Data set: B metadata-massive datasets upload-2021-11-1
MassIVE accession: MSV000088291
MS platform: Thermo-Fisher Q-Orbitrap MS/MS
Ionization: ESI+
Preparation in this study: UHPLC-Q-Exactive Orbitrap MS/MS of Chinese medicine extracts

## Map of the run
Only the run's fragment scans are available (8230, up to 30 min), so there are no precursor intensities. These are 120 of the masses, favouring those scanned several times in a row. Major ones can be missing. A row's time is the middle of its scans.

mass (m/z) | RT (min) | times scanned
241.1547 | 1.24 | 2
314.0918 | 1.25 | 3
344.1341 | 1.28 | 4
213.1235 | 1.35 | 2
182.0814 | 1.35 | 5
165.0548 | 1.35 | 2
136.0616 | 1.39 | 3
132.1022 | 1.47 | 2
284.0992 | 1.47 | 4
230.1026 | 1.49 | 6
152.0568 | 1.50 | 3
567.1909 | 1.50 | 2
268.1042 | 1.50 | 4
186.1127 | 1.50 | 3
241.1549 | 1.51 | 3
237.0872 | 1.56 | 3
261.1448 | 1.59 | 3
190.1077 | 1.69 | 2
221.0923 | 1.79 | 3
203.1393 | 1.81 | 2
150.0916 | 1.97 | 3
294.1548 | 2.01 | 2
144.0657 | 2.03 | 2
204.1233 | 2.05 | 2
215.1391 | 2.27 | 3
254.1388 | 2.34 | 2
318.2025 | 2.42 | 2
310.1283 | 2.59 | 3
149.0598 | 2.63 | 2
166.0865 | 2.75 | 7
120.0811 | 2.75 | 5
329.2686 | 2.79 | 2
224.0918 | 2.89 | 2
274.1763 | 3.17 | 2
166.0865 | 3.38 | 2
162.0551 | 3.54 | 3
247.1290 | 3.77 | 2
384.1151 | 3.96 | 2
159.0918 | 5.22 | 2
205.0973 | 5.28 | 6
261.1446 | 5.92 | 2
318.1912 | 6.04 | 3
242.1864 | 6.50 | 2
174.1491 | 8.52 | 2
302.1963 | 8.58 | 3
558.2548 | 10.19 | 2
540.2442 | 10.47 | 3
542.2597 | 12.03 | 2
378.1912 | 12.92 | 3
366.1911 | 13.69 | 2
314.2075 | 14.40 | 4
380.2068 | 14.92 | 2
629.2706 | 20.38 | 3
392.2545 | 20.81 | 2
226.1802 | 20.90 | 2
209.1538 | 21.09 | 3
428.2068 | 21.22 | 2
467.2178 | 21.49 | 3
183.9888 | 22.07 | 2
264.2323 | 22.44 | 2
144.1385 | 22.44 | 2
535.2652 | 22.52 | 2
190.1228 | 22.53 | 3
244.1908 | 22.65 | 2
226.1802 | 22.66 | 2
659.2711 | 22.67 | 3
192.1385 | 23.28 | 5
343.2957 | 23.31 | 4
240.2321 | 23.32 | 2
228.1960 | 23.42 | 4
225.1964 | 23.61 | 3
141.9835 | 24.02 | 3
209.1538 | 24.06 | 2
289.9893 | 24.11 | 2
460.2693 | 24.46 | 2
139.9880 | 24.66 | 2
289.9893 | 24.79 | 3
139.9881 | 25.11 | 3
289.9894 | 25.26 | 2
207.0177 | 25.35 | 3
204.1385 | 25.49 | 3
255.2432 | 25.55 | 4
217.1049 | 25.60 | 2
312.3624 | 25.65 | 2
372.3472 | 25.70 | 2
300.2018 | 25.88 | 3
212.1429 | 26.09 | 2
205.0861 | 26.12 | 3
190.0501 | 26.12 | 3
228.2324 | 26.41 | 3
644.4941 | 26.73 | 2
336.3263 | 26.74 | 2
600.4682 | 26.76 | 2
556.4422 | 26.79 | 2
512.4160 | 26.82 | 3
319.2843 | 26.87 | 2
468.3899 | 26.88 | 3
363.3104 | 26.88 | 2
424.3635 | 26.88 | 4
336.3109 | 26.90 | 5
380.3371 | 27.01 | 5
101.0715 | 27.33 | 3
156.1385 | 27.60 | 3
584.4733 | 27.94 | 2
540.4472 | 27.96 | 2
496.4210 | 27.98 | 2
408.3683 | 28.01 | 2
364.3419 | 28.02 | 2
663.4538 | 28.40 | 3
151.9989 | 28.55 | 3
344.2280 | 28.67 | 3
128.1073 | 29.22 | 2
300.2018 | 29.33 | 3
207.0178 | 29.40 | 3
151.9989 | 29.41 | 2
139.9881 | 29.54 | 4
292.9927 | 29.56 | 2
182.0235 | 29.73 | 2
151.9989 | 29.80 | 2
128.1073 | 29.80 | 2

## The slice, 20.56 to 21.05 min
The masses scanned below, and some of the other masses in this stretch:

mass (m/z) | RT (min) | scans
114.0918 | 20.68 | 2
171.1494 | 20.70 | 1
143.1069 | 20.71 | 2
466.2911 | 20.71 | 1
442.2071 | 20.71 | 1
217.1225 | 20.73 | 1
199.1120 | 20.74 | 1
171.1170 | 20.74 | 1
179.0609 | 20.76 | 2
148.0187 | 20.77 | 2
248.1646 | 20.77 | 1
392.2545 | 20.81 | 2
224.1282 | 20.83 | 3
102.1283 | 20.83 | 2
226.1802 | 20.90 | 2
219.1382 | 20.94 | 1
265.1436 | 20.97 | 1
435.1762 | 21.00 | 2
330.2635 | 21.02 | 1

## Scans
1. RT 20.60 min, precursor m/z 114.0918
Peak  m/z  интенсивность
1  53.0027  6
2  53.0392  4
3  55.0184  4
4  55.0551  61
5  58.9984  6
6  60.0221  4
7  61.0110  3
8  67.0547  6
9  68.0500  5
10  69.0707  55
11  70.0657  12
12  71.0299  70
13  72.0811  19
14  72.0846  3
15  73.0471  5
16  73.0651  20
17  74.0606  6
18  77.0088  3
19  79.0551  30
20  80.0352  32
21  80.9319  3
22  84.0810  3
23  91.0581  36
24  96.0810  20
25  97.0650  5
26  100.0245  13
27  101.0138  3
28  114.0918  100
The ion is C6H12NO+. (p = 0.99).
Peaks: 114.0918 precursor | 97.0650 C6H9O+ loss of NH3 | 96.0810 C6H10N+ loss of H2O | 84.0810 C5H10N+ loss of CH2O | 79.0551 C6H7+ loss of H2O + NH3 | 74.0606 C3H8NO+ loss of C3H4 | 73.0651 C4H9O+ loss of C2H3N | 72.0811 C4H10N+ loss of C2H2O | 70.0657 C4H8N+ loss of C2H4O | 69.0707 C5H9+ loss of CH3NO | 68.0500 C4H6N+ loss of C2H6O | 67.0547 C5H7+ loss of CH5NO | 55.0551 C4H7+ loss of C2H5NO | 55.0184 C3H3O+ loss of C3H9N | 53.0392 C4H5+ loss of C2H7NO | 53.0027 C3HO+

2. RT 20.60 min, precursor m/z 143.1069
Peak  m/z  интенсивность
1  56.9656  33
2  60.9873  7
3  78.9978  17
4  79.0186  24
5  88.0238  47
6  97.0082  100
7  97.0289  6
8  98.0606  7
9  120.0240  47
Best ion formula, uncertain: C8H15O2+. The call may need more than this one scan. Some main peaks are unassigned, so the spectrum may be mixed.

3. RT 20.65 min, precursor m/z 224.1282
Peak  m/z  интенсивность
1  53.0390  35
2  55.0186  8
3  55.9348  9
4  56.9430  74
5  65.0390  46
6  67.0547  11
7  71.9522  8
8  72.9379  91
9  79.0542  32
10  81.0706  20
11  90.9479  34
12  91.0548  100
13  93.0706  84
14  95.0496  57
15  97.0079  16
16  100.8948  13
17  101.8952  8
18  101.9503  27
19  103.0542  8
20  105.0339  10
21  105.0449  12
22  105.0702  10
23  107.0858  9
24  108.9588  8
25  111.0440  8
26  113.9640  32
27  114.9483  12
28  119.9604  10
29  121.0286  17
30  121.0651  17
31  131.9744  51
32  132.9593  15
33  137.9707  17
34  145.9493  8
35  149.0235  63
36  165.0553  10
The ion is C12H18NO3+. Some main peaks are unassigned, so the spectrum may be mixed.

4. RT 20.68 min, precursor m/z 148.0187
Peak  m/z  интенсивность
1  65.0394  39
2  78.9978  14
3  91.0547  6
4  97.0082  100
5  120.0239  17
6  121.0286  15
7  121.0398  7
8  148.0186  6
Best ion formula, uncertain: C11H2N+. Possibly formed in the source.

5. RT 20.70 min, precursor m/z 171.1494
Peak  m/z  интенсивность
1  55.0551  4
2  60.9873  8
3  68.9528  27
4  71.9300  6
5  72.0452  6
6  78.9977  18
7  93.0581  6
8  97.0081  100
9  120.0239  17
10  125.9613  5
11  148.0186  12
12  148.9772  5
Best ion formula, uncertain: C9H19N2O+. The call may need more than this one scan. Some main peaks are unassigned, so the spectrum may be mixed.

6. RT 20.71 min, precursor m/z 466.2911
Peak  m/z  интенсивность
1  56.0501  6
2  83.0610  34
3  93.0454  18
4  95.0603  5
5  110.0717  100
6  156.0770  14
Best ion formula, uncertain: C24H40N3O6+. (p = 0.64).
Peaks: 156.0770 C6H10N3O2+ | 110.0717 C5H8N3+ | 95.0603 C5H7N2+ | 93.0454 C5H5N2+ | 83.0610 C4H7N2+ | 56.0501 C3H6N+

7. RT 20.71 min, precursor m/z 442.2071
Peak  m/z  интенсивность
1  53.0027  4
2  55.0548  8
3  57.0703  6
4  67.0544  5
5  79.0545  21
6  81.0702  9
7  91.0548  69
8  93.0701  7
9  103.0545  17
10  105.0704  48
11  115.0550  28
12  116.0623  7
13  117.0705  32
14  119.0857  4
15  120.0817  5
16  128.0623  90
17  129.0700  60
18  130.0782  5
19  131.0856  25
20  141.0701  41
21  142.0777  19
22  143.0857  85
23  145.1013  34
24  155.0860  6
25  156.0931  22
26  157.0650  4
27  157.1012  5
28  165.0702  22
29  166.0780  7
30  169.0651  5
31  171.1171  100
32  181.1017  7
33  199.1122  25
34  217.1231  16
Ion C21H32NO9+, likely [M+NH4]+ of C21H28O9; structure open. (p = 0.99).
Peaks: 217.1231 C14H17O2+ | 199.1122 C14H15O+ | 181.1017 C14H13+ | 171.1171 C13H15+ | 169.0651 C12H9O+ | 165.0702 C13H9+ | 157.1012 C12H13+ | 157.0650 C11H9O+ | 156.0931 C12H12+• | 155.0860 C12H11+ | 145.1013 C11H13+ | 143.0857 C11H11+ | 142.0777 C11H10+• | 141.0701 C11H9+ | 131.0856 C10H11+ | 129.0700 C10H9+ | 128.0623 C10H8+• | 119.0857 C9H11+ | 117.0705 C9H9+ | 115.0550 C9H7+ | 105.0704 C8H9+ | 103.0545 C8H7+ | 93.0701 C7H9+ | 91.0548 C7H7+ | 81.0702 C6H9+ | 79.0545 C6H7+ | 67.0544 C5H7+ | 57.0703 C4H9+ | 55.0548 C4H7+ | 53.0027 C3HO+

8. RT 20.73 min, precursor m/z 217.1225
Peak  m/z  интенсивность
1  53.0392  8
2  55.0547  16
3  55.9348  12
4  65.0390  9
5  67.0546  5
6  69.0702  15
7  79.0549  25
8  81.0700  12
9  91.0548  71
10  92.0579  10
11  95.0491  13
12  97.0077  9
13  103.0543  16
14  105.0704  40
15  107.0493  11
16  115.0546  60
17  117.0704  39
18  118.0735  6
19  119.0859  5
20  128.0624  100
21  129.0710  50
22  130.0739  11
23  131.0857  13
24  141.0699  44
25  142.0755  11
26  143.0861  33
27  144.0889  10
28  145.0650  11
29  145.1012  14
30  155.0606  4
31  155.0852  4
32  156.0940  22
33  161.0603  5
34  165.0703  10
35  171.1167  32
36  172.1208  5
The ion is C14H17O2+. (p = 1.00).
Peaks: 171.1167 C13H15+ loss of CH2O2 | 165.0703 C13H9+ | 161.0603 C10H9O2+ loss of C4H8 | 156.0940 C12H12+• | 155.0852 C12H11+ loss of C2H6O2 | 145.1012 C11H13+ loss of C3H4O2 | 145.0650 C10H9O+ loss of C4H8O | 143.0861 C11H11+ loss of C3H6O2 | 141.0699 C11H9+ loss of C3H8O2 | 131.0857 C10H11+ loss of C4H6O2 | 129.0710 C10H9+ loss of C4H8O2 | 128.0624 C10H8+• | 119.0859 C9H11+ loss of C5H6O2 | 117.0704 C9H9+ | 115.0546 C9H7+ | 107.0493 C7H7O+ | 105.0704 C8H9+ | 103.0543 C8H7+ | 95.0491 C6H7O+ | 91.0548 C7H7+ | 81.0700 C6H9+ | 79.0549 C6H7+ | 69.0702 C5H9+ | 67.0546 C5H7+ | 65.0390 C5H5+ | 55.0547 C4H7+ | 53.0392 C4H5+

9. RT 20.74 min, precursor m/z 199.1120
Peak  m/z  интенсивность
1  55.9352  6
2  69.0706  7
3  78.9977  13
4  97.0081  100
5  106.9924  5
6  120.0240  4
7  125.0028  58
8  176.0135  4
The ion is C14H15O+. This ion alone may not settle the call. Some main peaks are unassigned, so the spectrum may be mixed.

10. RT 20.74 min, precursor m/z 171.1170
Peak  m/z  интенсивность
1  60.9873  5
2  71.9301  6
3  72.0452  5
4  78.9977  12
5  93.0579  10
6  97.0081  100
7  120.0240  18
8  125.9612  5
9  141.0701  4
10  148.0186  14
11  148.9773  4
The ion is C13H15+. Possibly formed in the source. Some main peaks are unassigned, so the spectrum may be mixed.

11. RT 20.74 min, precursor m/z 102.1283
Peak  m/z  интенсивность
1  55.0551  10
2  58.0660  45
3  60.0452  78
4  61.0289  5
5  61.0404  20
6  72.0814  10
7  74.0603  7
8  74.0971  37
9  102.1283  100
Losses from the precursor: C2H4 to 74.0971. Fragments with one fitting formula: 72.0814 C4H10N+.

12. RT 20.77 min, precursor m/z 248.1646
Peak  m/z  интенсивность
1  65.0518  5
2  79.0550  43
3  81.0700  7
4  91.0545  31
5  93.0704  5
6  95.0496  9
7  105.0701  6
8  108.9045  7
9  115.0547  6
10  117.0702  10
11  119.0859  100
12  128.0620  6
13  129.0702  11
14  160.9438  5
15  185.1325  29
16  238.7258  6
The ion is C15H22NO2+. (p = 0.99).
Peaks: 185.1325 C14H17+ loss of CH5NO2 | 129.0702 C10H9+ | 119.0859 C9H11+ | 117.0702 C9H9+ | 115.0547 C9H7+ | 105.0701 C8H9+ | 95.0496 C6H7O+ | 93.0704 C7H9+ | 91.0545 C7H7+ | 81.0700 C6H9+ | 79.0550 C6H7+

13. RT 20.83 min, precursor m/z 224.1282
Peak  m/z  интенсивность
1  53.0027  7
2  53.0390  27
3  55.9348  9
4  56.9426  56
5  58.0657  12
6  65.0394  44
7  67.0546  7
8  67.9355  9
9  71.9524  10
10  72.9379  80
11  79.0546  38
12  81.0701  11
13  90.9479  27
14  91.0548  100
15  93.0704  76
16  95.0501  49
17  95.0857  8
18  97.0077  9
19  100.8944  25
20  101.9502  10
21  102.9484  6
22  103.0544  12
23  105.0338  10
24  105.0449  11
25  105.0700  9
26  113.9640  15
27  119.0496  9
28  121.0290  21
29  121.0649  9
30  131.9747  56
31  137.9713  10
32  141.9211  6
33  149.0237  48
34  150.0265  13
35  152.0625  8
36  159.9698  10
The ion is C12H18NO3+. (p = 0.97).
Peaks: 121.0649 C8H9O+ | 121.0290 C7H5O2+ | 119.0496 C8H7O+ | 105.0700 C8H9+ | 105.0338 C7H5O+ | 103.0544 C8H7+ | 95.0857 C7H11+ | 95.0501 C6H7O+ | 93.0704 C7H9+ | 91.0548 C7H7+ | 81.0701 C6H9+ | 79.0546 C6H7+ | 67.0546 C5H7+ | 65.0394 C5H5+ | 58.0657 C3H8N+ | 53.0390 C4H5+ | 53.0027 C3HO+

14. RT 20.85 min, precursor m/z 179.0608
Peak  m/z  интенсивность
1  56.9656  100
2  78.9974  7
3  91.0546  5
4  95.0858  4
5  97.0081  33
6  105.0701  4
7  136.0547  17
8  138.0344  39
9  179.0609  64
Losses from the precursor: HNCO to 136.0547. Fragments with one fitting formula: 91.0546 C7H7+.

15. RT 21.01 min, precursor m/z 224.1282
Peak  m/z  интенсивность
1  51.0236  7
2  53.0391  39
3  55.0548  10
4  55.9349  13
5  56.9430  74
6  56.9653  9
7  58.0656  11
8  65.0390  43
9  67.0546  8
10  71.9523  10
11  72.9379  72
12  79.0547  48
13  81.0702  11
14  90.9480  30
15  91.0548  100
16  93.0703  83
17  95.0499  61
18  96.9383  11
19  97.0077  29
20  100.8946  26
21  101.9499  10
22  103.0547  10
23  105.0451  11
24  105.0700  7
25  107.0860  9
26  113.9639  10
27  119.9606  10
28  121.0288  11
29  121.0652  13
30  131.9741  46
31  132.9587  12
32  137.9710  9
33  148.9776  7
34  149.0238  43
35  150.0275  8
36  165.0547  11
The ion is C12H18NO3+. (p = 0.97).
Peaks: 165.0547 C9H9O3+ loss of C3H9N | 121.0652 C8H9O+ | 121.0288 C7H5O2+ | 107.0860 C8H11+ | 105.0700 C8H9+ | 103.0547 C8H7+ | 95.0499 C6H7O+ | 93.0703 C7H9+ | 91.0548 C7H7+ | 81.0702 C6H9+ | 79.0547 C6H7+ | 67.0546 C5H7+ | 65.0390 C5H5+ | 58.0656 C3H8N+ | 55.0548 C4H7+ | 53.0391 C4H5+ | 51.0236 C4H3+

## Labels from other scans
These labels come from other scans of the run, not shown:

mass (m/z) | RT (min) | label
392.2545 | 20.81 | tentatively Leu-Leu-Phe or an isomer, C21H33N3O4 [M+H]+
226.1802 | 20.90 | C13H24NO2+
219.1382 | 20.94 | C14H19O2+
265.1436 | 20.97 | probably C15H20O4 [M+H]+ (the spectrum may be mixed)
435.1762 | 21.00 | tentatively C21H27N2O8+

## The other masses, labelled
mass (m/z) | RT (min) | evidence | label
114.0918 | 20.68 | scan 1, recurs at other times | C6H12NO+ (perhaps background, or a peak's tail)
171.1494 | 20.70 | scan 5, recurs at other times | tentatively C9H19N2O+ (the spectrum may be mixed) (perhaps background, or a peak's tail)
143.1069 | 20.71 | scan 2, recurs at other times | tentatively C8H15O2+ (the spectrum may be mixed) (perhaps background, or a peak's tail)
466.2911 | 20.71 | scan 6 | tentatively C24H40N3O6+
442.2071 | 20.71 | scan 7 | probably C21H28O9 [M+NH4]+
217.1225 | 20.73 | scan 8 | C14H17O2+
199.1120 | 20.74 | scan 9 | probably C14H15O+ (the spectrum may be mixed)
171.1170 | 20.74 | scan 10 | probably C13H15+ (the spectrum may be mixed)
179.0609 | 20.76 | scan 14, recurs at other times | not assigned (perhaps background, or a peak's tail)
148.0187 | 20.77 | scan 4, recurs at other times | tentatively C11H2N+ (perhaps background, or a peak's tail)
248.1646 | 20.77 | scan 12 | C15H22NO2+
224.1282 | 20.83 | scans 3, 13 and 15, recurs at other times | probably C12H18NO3+ (the spectrum may be mixed) (perhaps background, or a peak's tail)
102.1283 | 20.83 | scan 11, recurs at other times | not assigned (perhaps background, or a peak's tail)
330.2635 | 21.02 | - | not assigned